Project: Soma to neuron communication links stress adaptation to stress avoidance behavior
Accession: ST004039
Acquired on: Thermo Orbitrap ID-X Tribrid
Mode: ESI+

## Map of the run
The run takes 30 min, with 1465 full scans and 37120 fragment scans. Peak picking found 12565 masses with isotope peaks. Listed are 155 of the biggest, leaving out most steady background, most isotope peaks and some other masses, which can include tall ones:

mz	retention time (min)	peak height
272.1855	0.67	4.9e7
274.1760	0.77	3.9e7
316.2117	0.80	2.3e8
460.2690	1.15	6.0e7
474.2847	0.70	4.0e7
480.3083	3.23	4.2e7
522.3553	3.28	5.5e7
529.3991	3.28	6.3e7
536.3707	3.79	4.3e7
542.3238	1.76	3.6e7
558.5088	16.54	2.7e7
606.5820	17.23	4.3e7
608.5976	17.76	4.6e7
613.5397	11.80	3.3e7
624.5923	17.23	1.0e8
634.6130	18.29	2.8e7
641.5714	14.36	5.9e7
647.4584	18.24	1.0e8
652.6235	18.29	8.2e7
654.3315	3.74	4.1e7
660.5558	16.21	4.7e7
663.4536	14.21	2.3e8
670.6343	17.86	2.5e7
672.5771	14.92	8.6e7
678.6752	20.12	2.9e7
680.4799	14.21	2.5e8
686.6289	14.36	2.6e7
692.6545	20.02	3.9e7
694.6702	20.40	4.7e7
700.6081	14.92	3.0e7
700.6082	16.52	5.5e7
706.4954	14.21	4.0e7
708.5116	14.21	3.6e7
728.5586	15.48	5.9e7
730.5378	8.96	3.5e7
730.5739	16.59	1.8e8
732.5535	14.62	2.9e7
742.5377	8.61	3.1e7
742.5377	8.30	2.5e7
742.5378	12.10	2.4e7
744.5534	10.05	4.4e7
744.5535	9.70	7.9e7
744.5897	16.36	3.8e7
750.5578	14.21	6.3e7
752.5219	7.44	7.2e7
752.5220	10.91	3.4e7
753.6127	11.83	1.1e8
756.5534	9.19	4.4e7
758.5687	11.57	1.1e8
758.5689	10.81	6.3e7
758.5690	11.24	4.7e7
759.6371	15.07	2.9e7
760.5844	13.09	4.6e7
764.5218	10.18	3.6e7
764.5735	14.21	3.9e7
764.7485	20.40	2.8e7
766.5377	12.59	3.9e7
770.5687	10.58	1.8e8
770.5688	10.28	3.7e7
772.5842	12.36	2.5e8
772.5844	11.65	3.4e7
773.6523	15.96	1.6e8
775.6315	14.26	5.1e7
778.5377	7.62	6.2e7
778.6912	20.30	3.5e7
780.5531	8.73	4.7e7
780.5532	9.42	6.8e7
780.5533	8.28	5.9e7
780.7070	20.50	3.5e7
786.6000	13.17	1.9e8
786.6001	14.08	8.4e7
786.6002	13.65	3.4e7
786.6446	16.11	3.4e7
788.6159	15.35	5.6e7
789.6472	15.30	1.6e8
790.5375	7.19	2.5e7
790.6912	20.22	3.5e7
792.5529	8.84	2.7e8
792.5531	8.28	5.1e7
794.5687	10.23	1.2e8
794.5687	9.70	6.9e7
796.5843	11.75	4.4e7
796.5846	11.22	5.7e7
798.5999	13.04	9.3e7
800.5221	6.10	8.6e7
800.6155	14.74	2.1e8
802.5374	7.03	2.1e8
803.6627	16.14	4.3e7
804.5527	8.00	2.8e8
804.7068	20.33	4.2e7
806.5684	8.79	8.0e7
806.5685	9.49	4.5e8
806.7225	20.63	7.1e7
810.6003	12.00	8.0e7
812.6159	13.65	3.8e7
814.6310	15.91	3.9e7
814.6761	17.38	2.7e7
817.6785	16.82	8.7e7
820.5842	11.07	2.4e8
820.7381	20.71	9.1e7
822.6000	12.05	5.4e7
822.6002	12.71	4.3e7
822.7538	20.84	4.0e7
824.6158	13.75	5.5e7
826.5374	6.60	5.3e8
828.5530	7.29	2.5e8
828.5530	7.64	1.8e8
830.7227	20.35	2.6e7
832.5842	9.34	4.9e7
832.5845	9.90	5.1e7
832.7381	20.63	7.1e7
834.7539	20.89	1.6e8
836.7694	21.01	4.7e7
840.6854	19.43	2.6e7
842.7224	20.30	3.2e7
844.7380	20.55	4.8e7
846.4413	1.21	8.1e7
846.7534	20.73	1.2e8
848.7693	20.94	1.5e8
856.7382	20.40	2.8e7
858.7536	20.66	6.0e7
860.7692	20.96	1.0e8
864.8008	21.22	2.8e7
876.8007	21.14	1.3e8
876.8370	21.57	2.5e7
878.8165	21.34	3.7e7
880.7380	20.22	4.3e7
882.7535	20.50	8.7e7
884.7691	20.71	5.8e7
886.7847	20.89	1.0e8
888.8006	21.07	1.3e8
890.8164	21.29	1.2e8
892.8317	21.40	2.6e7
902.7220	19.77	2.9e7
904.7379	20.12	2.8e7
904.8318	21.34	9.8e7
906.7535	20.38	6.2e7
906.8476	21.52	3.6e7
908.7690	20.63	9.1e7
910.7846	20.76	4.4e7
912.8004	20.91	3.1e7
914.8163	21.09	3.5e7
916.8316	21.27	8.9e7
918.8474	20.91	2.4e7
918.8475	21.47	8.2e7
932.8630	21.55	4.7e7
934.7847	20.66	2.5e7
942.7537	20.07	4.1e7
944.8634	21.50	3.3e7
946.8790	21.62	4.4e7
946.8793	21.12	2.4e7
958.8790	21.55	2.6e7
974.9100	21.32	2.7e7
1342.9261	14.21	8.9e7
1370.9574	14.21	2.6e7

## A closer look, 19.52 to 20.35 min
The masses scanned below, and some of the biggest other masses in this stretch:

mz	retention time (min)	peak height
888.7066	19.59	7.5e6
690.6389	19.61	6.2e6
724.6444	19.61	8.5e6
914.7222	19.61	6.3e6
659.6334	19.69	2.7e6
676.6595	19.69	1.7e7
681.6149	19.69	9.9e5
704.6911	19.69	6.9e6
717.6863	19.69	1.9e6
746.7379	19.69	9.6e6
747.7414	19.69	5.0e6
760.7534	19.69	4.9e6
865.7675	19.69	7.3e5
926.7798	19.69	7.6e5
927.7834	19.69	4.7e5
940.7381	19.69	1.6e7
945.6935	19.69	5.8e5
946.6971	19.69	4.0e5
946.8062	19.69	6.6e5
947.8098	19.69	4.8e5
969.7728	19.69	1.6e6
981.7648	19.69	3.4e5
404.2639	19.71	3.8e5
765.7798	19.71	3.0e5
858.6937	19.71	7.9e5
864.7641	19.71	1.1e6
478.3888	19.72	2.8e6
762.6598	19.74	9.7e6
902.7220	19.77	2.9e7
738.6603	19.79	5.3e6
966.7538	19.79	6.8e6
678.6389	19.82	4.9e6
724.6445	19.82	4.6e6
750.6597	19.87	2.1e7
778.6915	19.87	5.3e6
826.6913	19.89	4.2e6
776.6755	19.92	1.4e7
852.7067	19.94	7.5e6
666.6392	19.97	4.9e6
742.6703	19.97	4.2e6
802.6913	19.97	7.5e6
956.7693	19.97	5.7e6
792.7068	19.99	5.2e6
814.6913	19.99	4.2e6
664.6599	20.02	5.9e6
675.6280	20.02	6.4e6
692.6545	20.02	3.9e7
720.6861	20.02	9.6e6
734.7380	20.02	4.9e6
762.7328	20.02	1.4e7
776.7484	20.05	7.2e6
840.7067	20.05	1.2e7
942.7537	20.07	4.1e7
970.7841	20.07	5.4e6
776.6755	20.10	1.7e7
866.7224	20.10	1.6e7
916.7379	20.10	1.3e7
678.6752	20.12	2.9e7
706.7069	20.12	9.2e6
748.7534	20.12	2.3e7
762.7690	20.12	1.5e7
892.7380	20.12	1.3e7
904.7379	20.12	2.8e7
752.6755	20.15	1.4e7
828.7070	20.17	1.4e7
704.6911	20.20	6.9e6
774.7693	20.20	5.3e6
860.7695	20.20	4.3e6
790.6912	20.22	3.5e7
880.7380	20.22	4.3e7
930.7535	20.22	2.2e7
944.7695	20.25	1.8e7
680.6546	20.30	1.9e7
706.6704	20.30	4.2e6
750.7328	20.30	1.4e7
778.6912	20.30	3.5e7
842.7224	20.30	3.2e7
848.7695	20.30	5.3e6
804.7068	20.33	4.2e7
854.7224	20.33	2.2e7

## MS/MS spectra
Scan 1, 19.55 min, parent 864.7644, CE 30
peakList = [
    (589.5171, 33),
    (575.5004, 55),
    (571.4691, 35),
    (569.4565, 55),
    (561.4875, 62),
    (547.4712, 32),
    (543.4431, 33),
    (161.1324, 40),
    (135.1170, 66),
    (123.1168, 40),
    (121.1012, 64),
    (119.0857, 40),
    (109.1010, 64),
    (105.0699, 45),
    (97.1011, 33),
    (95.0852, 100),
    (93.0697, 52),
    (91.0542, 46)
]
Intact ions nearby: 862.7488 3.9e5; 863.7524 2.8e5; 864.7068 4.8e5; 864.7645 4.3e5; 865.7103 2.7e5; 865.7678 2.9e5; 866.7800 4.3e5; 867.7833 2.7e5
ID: Small ions: 161.1324 C12H17+, 135.1170 C10H15+, 123.1168 C9H15+, 121.1012 C9H13+, 119.0857 C9H11+, 109.1010 C8H13+, 105.0699 C8H9+, 97.1011 C7H13+, 95.0852 C7H11+, 93.0697 C7H9+, 91.0542 C7H7+. Commonly read as 91.0542 (benzyl or tropylium), though other structures fit. No formula scored well. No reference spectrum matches. The spectrum may be mixed.

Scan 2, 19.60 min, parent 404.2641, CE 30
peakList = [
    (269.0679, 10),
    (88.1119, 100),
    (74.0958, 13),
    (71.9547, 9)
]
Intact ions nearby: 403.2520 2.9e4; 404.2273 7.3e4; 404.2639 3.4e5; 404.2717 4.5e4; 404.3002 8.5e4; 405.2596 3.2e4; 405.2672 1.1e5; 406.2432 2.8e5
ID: Ion formula probably C20H38NO7+.
Assigned peaks:
  m/z 74.0958 C4H12N+
  m/z 88.1119 C5H14N+

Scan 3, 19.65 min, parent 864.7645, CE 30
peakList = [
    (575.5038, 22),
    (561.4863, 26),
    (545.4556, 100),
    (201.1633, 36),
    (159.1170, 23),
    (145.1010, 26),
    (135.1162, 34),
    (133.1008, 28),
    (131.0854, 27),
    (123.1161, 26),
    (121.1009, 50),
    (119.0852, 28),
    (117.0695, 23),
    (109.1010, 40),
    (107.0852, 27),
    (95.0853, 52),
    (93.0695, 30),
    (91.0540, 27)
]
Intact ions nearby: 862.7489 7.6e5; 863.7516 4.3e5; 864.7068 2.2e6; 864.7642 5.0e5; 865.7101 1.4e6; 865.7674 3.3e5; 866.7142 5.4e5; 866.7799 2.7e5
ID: Small ions: 145.1010 C11H13+, 135.1162 C10H15+, 133.1008 C10H13+, 131.0854 C10H11+, 123.1161 C9H15+, 121.1009 C9H13+, 119.0852 C9H11+, 117.0695 C9H9+, 109.1010 C8H13+, 107.0852 C8H11+, 95.0853 C7H11+, 93.0695 C7H9+, 91.0540 C7H7+. Commonly read as 91.0540 (benzyl or tropylium), though other structures fit. No formula scored well. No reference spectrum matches. The spectrum may be mixed.

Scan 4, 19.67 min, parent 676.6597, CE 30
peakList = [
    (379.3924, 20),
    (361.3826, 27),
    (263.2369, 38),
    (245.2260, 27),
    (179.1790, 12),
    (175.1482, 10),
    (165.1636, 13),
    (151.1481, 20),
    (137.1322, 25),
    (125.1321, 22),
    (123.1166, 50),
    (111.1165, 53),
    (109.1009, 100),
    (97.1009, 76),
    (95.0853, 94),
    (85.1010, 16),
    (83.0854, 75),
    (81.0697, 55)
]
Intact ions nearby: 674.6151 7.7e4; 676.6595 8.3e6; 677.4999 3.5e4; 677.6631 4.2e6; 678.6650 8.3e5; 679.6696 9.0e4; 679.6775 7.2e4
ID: Composition C44H86NO3+; not identified further.
Assigned peaks:
  m/z 81.0697 C6H9+
  m/z 83.0854 C6H11+
  m/z 85.1010 C6H13+
  m/z 95.0853 C7H11+
  m/z 97.1009 C7H13+
  m/z 109.1009 C8H13+
  m/z 111.1165 C8H15+
  m/z 123.1166 C9H15+
  m/z 125.1321 C9H17+
  m/z 137.1322 C10H17+
  m/z 151.1481 C11H19+
  m/z 165.1636 C12H21+
  m/z 175.1482 C13H19+
  m/z 179.1790 C13H23+
  m/z 245.2260 C18H29+
  m/z 263.2369 C18H31O+
  m/z 361.3826 C26H49+
  m/z 379.3924 C26H51O+

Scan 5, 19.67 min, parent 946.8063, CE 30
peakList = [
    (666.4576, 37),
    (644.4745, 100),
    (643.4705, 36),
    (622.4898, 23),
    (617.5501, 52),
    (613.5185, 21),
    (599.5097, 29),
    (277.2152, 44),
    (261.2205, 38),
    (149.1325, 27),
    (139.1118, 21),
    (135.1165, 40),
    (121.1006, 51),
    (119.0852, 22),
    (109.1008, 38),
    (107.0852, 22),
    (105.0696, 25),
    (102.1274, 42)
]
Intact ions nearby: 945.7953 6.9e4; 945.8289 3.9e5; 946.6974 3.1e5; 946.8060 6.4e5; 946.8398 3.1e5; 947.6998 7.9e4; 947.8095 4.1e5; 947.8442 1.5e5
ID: Ion formula probably C58H108NO8+. This scan alone may not settle the call.
Assigned peaks:
  m/z 105.0696 C8H9+
  m/z 107.0852 C8H11+
  m/z 109.1008 C8H13+
  m/z 119.0852 C9H11+
  m/z 121.1006 C9H13+
  m/z 135.1165 C10H15+
  m/z 139.1118 C9H15O+
  m/z 149.1325 C11H17+
  m/z 261.2205 C18H29O+
  m/z 277.2152 C18H29O2+
  m/z 613.5185 C40H69O4+
  m/z 617.5501 C40H73O4+

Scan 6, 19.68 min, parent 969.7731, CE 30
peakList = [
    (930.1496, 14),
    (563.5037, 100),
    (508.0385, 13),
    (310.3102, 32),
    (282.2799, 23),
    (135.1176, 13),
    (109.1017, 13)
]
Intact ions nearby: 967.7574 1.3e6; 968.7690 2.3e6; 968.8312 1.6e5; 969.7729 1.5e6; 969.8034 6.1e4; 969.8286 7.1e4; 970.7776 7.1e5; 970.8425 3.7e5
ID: Ion formula probably C63H102NO6+. The selected precursor is its M+1 isotope peak.

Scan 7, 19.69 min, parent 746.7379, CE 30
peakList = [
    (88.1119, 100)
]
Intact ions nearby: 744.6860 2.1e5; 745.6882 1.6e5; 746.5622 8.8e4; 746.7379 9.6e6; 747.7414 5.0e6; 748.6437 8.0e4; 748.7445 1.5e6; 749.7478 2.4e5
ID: Ion formula probably C49H96NO3+. This scan alone may not settle the call.
Assigned peaks:
  m/z 88.1119 C5H14N+

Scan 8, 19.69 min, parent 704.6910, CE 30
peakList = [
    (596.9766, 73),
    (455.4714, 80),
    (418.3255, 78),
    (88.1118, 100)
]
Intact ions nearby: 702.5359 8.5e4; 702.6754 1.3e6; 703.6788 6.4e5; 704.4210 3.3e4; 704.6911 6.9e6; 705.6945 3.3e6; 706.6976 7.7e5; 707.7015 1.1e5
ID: Ion formula probably C46H90NO3+.

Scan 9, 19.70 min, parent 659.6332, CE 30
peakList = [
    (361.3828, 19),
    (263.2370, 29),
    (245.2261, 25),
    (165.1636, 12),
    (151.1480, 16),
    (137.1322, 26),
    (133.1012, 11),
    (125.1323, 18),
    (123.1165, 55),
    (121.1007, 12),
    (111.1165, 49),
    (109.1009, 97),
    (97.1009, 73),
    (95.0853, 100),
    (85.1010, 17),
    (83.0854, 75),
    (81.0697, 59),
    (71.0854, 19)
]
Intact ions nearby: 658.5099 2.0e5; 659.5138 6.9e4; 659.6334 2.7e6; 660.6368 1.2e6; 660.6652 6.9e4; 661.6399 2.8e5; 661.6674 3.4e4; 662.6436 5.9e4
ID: Elutes with scan 4, and the two masses fit one molecule, C44H82O3, as [M+NH4]+ there and [M+H]+ here. The ion is then C44H83O3+.
Assigned peaks:
  m/z 71.0854 C5H11+
  m/z 81.0697 C6H9+
  m/z 83.0854 C6H11+
  m/z 85.1010 C6H13+
  m/z 95.0853 C7H11+
  m/z 97.1009 C7H13+
  m/z 109.1009 C8H13+
  m/z 111.1165 C8H15+
  m/z 121.1007 C9H13+
  m/z 123.1165 C9H15+
  m/z 125.1323 C9H17+
  m/z 133.1012 C10H13+
  m/z 137.1322 C10H17+
  m/z 151.1480 C11H19+
  m/z 165.1636 C12H21+
  m/z 245.2261 C18H29+
  m/z 263.2370 C18H31O+
  m/z 361.3828 C26H49+

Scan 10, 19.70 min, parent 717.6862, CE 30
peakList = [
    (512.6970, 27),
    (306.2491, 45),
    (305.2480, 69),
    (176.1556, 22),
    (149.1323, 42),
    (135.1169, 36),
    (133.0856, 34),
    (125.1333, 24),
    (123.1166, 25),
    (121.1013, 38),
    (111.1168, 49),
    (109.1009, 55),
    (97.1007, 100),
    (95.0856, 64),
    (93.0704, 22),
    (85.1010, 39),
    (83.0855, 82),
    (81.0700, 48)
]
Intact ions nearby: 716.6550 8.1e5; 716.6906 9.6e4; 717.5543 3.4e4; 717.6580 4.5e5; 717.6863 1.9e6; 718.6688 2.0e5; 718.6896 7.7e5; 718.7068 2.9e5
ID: Ion formula probably C46H89N2O3+. Another ion of the same compound would help confirm this.
Assigned peaks:
  m/z 81.0700 C6H9+
  m/z 83.0855 C6H11+
  m/z 85.1010 C6H13+
  m/z 93.0704 C7H9+
  m/z 95.0856 C7H11+
  m/z 97.1007 C7H13+
  m/z 109.1009 C8H13+
  m/z 111.1168 C8H15+
  m/z 121.1013 C9H13+
  m/z 123.1166 C9H15+
  m/z 135.1169 C10H15+
  m/z 149.1323 C11H17+
  m/z 176.1556 C13H20+•

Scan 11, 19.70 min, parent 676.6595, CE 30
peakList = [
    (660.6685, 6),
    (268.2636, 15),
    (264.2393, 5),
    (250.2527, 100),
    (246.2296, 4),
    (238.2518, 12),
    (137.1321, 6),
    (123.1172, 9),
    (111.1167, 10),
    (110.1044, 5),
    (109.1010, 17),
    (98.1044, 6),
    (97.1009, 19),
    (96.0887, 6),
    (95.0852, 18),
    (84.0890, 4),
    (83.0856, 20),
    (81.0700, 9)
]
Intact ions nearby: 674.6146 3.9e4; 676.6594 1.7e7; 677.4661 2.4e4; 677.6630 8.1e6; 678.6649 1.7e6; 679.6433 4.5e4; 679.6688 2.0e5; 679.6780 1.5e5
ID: C44H86NO3+; most likely C44H85NO3 as [M+H]+. No structure assigned.
Assigned peaks:
  m/z 81.0700 C6H9+
  m/z 83.0856 C6H11+
  m/z 95.0852 C7H11+
  m/z 97.1009 C7H13+
  m/z 109.1010 C8H13+
  m/z 111.1167 C8H15+
  m/z 123.1172 C9H15+
  m/z 137.1321 C10H17+
  m/z 238.2518 C16H32N+
  m/z 250.2527 C17H32N+
  m/z 268.2636 C17H34NO+

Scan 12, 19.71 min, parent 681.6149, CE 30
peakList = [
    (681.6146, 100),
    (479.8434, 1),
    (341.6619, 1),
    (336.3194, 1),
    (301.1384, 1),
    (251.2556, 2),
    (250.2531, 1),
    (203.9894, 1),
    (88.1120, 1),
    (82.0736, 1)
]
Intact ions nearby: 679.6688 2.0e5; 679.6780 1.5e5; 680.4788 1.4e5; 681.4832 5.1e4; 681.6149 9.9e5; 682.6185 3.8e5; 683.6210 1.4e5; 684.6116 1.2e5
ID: Appears at about the same time as scan 4, and together they fit one molecule, C44H82O3, as [M+NH4]+ there and [M+Na]+ here. The ion is then C44H82NaO3+.

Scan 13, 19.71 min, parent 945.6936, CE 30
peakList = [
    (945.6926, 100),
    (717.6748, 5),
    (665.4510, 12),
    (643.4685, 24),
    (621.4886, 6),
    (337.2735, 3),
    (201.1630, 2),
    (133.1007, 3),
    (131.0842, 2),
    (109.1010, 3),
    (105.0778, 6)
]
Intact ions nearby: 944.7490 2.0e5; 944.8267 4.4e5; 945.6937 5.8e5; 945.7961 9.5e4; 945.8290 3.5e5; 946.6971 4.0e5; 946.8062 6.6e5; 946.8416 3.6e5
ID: Ion formula probably C61H94NaO6+.
Assigned peaks:
  m/z 109.1010 C8H13+
  m/z 133.1007 C10H13+
  m/z 201.1630 C15H21+
  m/z 337.2735 C21H37O3+
  m/z 643.4685 C41H64NaO4+
  m/z 665.4510 C43H62NaO4+
  m/z 945.6926 C61H94NaO6+ (precursor)

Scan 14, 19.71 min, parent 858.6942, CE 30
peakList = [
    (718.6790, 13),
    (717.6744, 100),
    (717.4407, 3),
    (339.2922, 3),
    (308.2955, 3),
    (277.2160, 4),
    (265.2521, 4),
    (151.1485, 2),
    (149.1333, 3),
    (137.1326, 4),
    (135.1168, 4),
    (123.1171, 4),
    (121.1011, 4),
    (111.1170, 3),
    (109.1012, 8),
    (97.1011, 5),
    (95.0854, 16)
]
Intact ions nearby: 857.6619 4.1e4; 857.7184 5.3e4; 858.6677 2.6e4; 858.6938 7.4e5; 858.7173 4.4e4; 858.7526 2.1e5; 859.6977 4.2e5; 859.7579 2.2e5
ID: [M+H]+ of PE 44:1, C49H96NO8P (rule-based lipid annotation).
Assigned peaks:
  m/z 95.0854 C7H11+
  m/z 97.1011 C7H13+
  m/z 109.1012 C8H13+
  m/z 123.1171 C9H15+
  m/z 265.2521 C18H33O+
  m/z 717.6744 C47H89O4+ loss of C2H8NO4P

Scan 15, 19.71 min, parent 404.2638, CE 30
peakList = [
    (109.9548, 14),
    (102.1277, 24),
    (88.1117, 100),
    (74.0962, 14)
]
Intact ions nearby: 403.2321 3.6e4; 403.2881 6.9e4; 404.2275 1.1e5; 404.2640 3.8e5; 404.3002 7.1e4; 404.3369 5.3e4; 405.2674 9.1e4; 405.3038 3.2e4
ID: Ion formula probably C20H38NO7+. This scan alone may not settle the call.
Assigned peaks:
  m/z 74.0962 C4H12N+
  m/z 88.1117 C5H14N+
  m/z 102.1277 C6H16N+

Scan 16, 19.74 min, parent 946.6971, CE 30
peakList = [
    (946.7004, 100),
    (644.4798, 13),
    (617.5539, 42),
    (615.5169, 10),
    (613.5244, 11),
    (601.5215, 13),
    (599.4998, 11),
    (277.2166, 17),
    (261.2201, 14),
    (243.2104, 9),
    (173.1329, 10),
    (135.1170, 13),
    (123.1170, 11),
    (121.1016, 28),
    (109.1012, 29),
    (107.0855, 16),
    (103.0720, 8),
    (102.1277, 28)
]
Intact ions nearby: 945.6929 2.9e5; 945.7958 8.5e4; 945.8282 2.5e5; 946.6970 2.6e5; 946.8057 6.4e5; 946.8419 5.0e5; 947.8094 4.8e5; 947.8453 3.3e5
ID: Composition C61H94NaO6+; not identified further. The selected precursor is its M+1 isotope peak. The spectrum may be mixed.

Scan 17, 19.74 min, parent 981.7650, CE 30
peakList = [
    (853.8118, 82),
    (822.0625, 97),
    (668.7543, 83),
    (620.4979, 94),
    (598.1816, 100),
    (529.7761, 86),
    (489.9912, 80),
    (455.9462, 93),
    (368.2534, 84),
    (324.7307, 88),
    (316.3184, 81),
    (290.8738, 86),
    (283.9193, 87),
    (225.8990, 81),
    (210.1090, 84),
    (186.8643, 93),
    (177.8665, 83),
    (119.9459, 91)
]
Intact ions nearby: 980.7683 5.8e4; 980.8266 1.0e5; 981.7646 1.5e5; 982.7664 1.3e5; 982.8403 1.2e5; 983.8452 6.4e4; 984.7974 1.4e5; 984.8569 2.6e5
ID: Ion formula probably C63H101N2O6+. Another ion of the same compound would help confirm this. Much of the strong signal is not assigned to this ion.

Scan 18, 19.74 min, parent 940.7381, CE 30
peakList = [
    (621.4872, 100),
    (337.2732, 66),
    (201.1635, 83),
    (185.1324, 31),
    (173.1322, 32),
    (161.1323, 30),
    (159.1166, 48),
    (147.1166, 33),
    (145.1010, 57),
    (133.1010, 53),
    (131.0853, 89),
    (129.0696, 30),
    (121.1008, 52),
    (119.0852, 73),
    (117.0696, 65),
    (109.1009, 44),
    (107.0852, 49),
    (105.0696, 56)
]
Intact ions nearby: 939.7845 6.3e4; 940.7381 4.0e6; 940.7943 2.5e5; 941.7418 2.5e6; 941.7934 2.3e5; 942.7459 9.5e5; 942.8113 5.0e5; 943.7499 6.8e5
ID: Level 3: TG 58:12 | C61H94O6 | [M+NH4]+.
Assigned peaks:
  m/z 105.0696 C8H9+
  m/z 107.0852 C8H11+
  m/z 109.1009 C8H13+
  m/z 117.0696 C9H9+
  m/z 119.0852 C9H11+
  m/z 121.1008 C9H13+
  m/z 129.0696 C10H9+
  m/z 131.0853 C10H11+
  m/z 133.1010 C10H13+
  m/z 145.1010 C11H13+
  m/z 147.1166 C11H15+
  m/z 159.1166 C12H15+
  m/z 161.1323 C12H17+
  m/z 173.1322 C13H17+
  m/z 185.1324 C14H17+
  m/z 201.1635 C15H21+
  m/z 337.2732 C21H37O3+
  m/z 621.4872 C41H65O4+

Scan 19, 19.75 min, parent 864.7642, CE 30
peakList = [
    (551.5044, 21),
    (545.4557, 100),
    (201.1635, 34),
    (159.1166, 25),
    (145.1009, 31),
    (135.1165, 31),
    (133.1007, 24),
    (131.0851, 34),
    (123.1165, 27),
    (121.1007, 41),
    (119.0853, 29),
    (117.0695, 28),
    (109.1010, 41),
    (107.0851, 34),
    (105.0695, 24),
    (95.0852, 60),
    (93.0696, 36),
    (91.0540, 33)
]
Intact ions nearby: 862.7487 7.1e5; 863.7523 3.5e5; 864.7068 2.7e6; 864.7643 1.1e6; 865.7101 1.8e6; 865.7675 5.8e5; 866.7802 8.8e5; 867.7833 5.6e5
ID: Small ions: 159.1166 C12H15+, 145.1009 C11H13+, 135.1165 C10H15+, 133.1007 C10H13+, 131.0851 C10H11+, 123.1165 C9H15+, 121.1007 C9H13+, 119.0853 C9H11+, 117.0695 C9H9+, 109.1010 C8H13+, 107.0851 C8H11+, 105.0695 C8H9+, 95.0852 C7H11+, 93.0696 C7H9+, 91.0540 C7H7+. Commonly read as 91.0540 (benzyl or tropylium), though other structures fit. No formula scored well. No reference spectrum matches. The spectrum may be mixed.

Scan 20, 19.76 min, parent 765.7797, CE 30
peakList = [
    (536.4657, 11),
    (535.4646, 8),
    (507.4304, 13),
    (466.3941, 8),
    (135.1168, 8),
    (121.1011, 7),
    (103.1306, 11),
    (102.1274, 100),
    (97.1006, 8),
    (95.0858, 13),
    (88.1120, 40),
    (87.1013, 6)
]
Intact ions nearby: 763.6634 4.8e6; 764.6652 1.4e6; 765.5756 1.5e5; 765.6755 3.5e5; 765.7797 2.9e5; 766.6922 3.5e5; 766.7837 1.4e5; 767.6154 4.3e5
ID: Small ions: 135.1168 C10H15+, 121.1011 C9H13+, 102.1274 C6H16N+, 97.1006 C7H13+, 95.0858 C7H11+, 88.1120 C5H14N+. No formula scored well. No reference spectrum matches. The spectrum may be mixed.

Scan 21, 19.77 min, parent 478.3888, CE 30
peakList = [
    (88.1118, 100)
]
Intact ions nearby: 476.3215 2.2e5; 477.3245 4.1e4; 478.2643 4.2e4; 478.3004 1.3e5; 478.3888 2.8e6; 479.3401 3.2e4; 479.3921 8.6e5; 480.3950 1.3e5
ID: Composition C29H52NO4+; not identified further.
Assigned peaks:
  m/z 88.1118 C5H14N+

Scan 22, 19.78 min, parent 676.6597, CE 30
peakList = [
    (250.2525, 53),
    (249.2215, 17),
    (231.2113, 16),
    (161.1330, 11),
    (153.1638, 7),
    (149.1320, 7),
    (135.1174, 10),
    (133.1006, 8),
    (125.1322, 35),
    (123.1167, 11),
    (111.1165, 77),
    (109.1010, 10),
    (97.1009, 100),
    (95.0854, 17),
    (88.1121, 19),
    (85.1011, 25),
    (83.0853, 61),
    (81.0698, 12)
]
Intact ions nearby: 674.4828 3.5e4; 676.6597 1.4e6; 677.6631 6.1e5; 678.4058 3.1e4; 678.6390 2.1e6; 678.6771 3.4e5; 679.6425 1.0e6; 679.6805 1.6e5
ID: C44H86NO3+; most likely C44H85NO3 as [M+H]+. No structure assigned. Likely class: Sphingolipids.
Assigned peaks:
  m/z 81.0698 C6H9+
  m/z 83.0853 C6H11+
  m/z 85.1011 C6H13+
  m/z 88.1121 C5H14N+
  m/z 95.0854 C7H11+
  m/z 97.1009 C7H13+
  m/z 109.1010 C8H13+
  m/z 111.1165 C8H15+
  m/z 123.1167 C9H15+
  m/z 125.1322 C9H17+
  m/z 133.1006 C10H13+
  m/z 135.1174 C10H15+
  m/z 149.1320 C11H17+
  m/z 153.1638 C11H21+
  m/z 161.1330 C12H17+
  m/z 249.2215 C17H29O+
  m/z 250.2525 C17H32N+

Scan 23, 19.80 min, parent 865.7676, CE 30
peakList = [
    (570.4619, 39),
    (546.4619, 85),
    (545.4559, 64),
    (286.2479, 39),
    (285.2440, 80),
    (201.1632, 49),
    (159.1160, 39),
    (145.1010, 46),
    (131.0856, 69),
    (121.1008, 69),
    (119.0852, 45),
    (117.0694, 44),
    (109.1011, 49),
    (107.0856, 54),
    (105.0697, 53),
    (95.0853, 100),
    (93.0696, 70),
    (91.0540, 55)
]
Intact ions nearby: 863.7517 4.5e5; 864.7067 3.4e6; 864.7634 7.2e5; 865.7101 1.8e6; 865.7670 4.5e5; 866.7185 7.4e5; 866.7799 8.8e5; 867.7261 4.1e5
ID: Ion formula probably C53H102NO7+. Likely class: Glycerolipids. The selected precursor is its M+1 isotope peak. The spectrum may be mixed.

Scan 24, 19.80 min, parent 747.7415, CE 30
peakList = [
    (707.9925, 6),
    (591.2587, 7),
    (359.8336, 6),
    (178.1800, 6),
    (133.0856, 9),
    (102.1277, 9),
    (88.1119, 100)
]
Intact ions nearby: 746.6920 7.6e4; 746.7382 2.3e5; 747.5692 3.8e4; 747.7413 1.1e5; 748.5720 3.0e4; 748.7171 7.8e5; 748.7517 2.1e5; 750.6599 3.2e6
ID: Ion formula probably C49H96NO3+. The selected precursor is its M+1 isotope peak.

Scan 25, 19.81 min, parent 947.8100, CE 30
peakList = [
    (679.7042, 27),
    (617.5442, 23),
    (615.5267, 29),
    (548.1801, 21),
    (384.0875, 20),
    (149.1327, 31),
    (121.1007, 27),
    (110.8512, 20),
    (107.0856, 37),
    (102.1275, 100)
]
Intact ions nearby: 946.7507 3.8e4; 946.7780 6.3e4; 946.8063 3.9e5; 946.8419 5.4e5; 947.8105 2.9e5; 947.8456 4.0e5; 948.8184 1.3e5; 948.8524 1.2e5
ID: Ion formula probably C58H108NO8+. The selected precursor is its M+1 isotope peak. The spectrum may be mixed.

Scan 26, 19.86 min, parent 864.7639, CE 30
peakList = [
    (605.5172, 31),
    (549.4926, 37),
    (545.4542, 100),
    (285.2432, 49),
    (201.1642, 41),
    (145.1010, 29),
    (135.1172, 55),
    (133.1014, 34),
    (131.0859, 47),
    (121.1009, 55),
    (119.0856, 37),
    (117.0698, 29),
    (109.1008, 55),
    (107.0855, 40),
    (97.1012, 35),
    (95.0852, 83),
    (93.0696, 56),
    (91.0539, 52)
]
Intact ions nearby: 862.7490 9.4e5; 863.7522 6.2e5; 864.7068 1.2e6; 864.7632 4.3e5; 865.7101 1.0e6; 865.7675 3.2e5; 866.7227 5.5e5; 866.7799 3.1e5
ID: Composition C53H102NO7+; not identified further. Likely class: Glycerolipids. This scan alone may not settle the call. The spectrum may be mixed.
Assigned peaks:
  m/z 91.0539 C7H7+
  m/z 93.0696 C7H9+
  m/z 95.0852 C7H11+
  m/z 97.1012 C7H13+
  m/z 107.0855 C8H11+
  m/z 109.1008 C8H13+
  m/z 117.0698 C9H9+
  m/z 119.0856 C9H11+
  m/z 121.1009 C9H13+
  m/z 131.0859 C10H11+
  m/z 133.1014 C10H13+
  m/z 135.1172 C10H15+
  m/z 145.1010 C11H13+
  m/z 201.1642 C15H21+

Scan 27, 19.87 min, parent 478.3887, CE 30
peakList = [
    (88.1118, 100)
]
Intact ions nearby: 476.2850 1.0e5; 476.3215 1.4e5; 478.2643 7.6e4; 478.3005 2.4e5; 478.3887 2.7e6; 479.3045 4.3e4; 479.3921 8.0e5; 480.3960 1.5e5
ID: Composition C29H52NO4+; not identified further.
Assigned peaks:
  m/z 88.1118 C5H14N+

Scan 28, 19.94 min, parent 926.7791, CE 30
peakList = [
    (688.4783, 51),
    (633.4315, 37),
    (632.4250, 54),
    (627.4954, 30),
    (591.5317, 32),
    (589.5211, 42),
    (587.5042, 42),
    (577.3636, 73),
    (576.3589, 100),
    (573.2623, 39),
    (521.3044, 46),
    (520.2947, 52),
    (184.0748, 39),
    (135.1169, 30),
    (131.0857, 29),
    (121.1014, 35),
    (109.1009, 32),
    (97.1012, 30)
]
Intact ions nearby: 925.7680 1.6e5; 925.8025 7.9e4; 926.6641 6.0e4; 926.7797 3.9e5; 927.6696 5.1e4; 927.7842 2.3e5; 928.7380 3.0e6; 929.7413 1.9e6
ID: Small ions: 135.1169 C10H15+, 131.0857 C10H11+, 109.1009 C8H13+, 97.1012 C7H13+. No formula scored well. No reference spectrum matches.

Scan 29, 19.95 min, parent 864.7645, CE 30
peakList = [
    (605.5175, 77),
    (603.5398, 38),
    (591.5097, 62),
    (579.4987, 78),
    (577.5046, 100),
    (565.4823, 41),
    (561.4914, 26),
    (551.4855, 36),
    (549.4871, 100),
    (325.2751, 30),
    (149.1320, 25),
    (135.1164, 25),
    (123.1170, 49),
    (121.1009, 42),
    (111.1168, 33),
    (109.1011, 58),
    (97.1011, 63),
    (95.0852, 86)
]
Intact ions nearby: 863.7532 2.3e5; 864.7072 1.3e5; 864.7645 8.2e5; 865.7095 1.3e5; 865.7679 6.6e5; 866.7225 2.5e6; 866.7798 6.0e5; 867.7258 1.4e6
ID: Composition C53H102NO7+; not identified further.
Assigned peaks:
  m/z 95.0852 C7H11+
  m/z 97.1011 C7H13+
  m/z 109.1011 C8H13+
  m/z 111.1168 C8H15+
  m/z 121.1009 C9H13+
  m/z 123.1170 C9H15+
  m/z 135.1164 C10H15+
  m/z 149.1320 C11H17+
  m/z 325.2751 C23H35N+•
  m/z 549.4871 C35H65O4+
  m/z 565.4823 C35H65O5+
  m/z 577.5046 C36H67NO4+•
  m/z 579.4987 C36H67O5+

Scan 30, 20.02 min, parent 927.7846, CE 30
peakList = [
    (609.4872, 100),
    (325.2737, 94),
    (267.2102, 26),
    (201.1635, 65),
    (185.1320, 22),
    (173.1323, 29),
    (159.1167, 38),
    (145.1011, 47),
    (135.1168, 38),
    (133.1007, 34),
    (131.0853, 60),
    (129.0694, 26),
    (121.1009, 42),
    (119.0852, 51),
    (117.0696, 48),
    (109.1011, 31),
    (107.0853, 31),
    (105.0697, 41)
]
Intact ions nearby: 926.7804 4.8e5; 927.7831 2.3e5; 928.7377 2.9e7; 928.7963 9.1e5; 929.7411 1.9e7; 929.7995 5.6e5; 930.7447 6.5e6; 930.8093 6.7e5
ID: Small ions: 173.1323 C13H17+, 159.1167 C12H15+, 145.1011 C11H13+, 135.1168 C10H15+, 133.1007 C10H13+, 131.0853 C10H11+, 129.0694 C10H9+, 121.1009 C9H13+, 119.0852 C9H11+, 117.0696 C9H9+, 109.1011 C8H13+, 107.0853 C8H11+, 105.0697 C8H9+. No formula scored well. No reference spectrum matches.

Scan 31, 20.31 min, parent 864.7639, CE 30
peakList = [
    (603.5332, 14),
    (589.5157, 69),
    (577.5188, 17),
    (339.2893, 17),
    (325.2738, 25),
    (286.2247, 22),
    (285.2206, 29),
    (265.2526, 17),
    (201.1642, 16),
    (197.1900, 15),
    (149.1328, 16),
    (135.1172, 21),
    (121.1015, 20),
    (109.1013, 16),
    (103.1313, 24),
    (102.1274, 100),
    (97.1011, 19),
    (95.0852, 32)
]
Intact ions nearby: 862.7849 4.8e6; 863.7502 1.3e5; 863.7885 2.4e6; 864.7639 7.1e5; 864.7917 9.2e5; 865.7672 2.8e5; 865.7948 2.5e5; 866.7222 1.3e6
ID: Small ions: 109.1013 C8H13+, 102.1274 C6H16N+, 97.1011 C7H13+, 95.0852 C7H11+. No formula scored well. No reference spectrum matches. The spectrum may be mixed.

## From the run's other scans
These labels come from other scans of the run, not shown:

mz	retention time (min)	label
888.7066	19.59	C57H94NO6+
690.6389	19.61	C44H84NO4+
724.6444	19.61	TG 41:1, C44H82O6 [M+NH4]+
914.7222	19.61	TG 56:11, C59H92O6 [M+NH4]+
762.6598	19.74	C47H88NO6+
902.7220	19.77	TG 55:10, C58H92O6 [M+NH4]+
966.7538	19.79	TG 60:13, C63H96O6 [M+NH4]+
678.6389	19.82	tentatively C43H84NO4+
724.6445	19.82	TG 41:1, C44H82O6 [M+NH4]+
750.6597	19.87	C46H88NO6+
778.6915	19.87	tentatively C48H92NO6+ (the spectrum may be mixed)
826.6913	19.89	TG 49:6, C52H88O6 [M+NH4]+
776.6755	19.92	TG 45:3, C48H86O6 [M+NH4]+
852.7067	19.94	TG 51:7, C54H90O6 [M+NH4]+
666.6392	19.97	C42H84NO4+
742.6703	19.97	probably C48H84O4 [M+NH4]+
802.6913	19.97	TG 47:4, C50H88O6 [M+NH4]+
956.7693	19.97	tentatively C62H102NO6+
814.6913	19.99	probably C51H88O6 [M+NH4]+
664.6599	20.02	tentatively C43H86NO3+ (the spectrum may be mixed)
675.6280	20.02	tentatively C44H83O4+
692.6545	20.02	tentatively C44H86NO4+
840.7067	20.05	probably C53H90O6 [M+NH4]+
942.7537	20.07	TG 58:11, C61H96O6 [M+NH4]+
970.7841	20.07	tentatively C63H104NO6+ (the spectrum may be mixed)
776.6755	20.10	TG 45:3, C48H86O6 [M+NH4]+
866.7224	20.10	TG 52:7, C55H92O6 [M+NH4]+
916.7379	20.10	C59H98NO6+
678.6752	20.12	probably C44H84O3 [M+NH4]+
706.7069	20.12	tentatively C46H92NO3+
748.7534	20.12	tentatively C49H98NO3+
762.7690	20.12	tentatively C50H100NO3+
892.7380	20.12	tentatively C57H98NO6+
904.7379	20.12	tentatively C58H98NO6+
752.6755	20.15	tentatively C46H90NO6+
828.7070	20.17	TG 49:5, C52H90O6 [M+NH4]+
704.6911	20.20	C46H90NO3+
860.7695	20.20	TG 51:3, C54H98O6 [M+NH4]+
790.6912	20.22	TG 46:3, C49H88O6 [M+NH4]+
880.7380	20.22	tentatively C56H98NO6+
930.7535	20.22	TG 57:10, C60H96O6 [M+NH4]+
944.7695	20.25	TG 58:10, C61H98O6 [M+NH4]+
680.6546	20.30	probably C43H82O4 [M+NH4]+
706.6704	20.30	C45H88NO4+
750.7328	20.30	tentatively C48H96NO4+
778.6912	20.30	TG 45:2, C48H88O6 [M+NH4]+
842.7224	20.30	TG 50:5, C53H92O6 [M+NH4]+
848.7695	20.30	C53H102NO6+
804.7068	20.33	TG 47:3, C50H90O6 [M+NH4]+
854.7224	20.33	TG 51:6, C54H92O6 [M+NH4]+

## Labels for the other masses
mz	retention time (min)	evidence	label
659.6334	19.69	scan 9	probably C44H83O3+, which with 681.6149 and 676.6595 fits [M+H]+ of C44H82O3
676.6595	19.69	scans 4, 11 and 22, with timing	probably [M+NH4]+ of the molecule that gives 659.6334 (C44H82O3)
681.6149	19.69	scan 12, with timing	probably [M+Na]+ of the molecule that gives 659.6334 (C44H82O3)
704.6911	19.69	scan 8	tentatively C46H90NO3+
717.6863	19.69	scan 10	tentatively C46H89N2O3+
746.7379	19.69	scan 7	tentatively C49H96NO3+
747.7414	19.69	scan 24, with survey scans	probably an isotope peak of 746.7379
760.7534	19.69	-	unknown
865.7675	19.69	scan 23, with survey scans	probably an isotope peak of 864.7641
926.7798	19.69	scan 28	unknown
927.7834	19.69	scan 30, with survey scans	probably an isotope peak of 926.7798
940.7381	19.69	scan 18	TG 58:12, C61H94O6 [M+NH4]+
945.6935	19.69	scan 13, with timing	probably [M+Na]+ of the molecule that gives 940.7381 (TG 58:12)
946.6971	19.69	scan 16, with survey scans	probably an isotope peak of 945.6935
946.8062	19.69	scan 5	tentatively C58H108NO8+
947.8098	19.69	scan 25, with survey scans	probably an isotope peak of 946.8062
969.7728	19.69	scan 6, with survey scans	probably an isotope peak of 968.7658
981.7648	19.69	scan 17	tentatively C63H101N2O6+ (the spectrum may be mixed)
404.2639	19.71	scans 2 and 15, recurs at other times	tentatively C20H38NO7+ (perhaps background, or a peak's tail)
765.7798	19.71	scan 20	unknown
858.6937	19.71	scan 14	PE 44:1, C49H96NO8P [M+H]+
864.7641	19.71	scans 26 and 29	probably C53H102NO7+ (the spectrum may be mixed)
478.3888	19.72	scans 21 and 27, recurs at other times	C29H52NO4+ (perhaps background, or a peak's tail)
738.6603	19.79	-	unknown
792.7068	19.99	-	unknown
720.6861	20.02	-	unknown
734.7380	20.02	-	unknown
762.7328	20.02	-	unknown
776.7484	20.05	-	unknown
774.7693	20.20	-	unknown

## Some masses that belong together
- At 19.69 min, 2 masses probably come from one molecule, TG 58:12 (C61H94O6): 940.7381 [M+NH4]+ and 945.6935 [M+Na]+.
- At 19.69 min, 3 masses probably come from one molecule, C44H82O3: 659.6334 [M+H]+, 681.6149 [M+Na]+ and 676.6595 [M+NH4]+.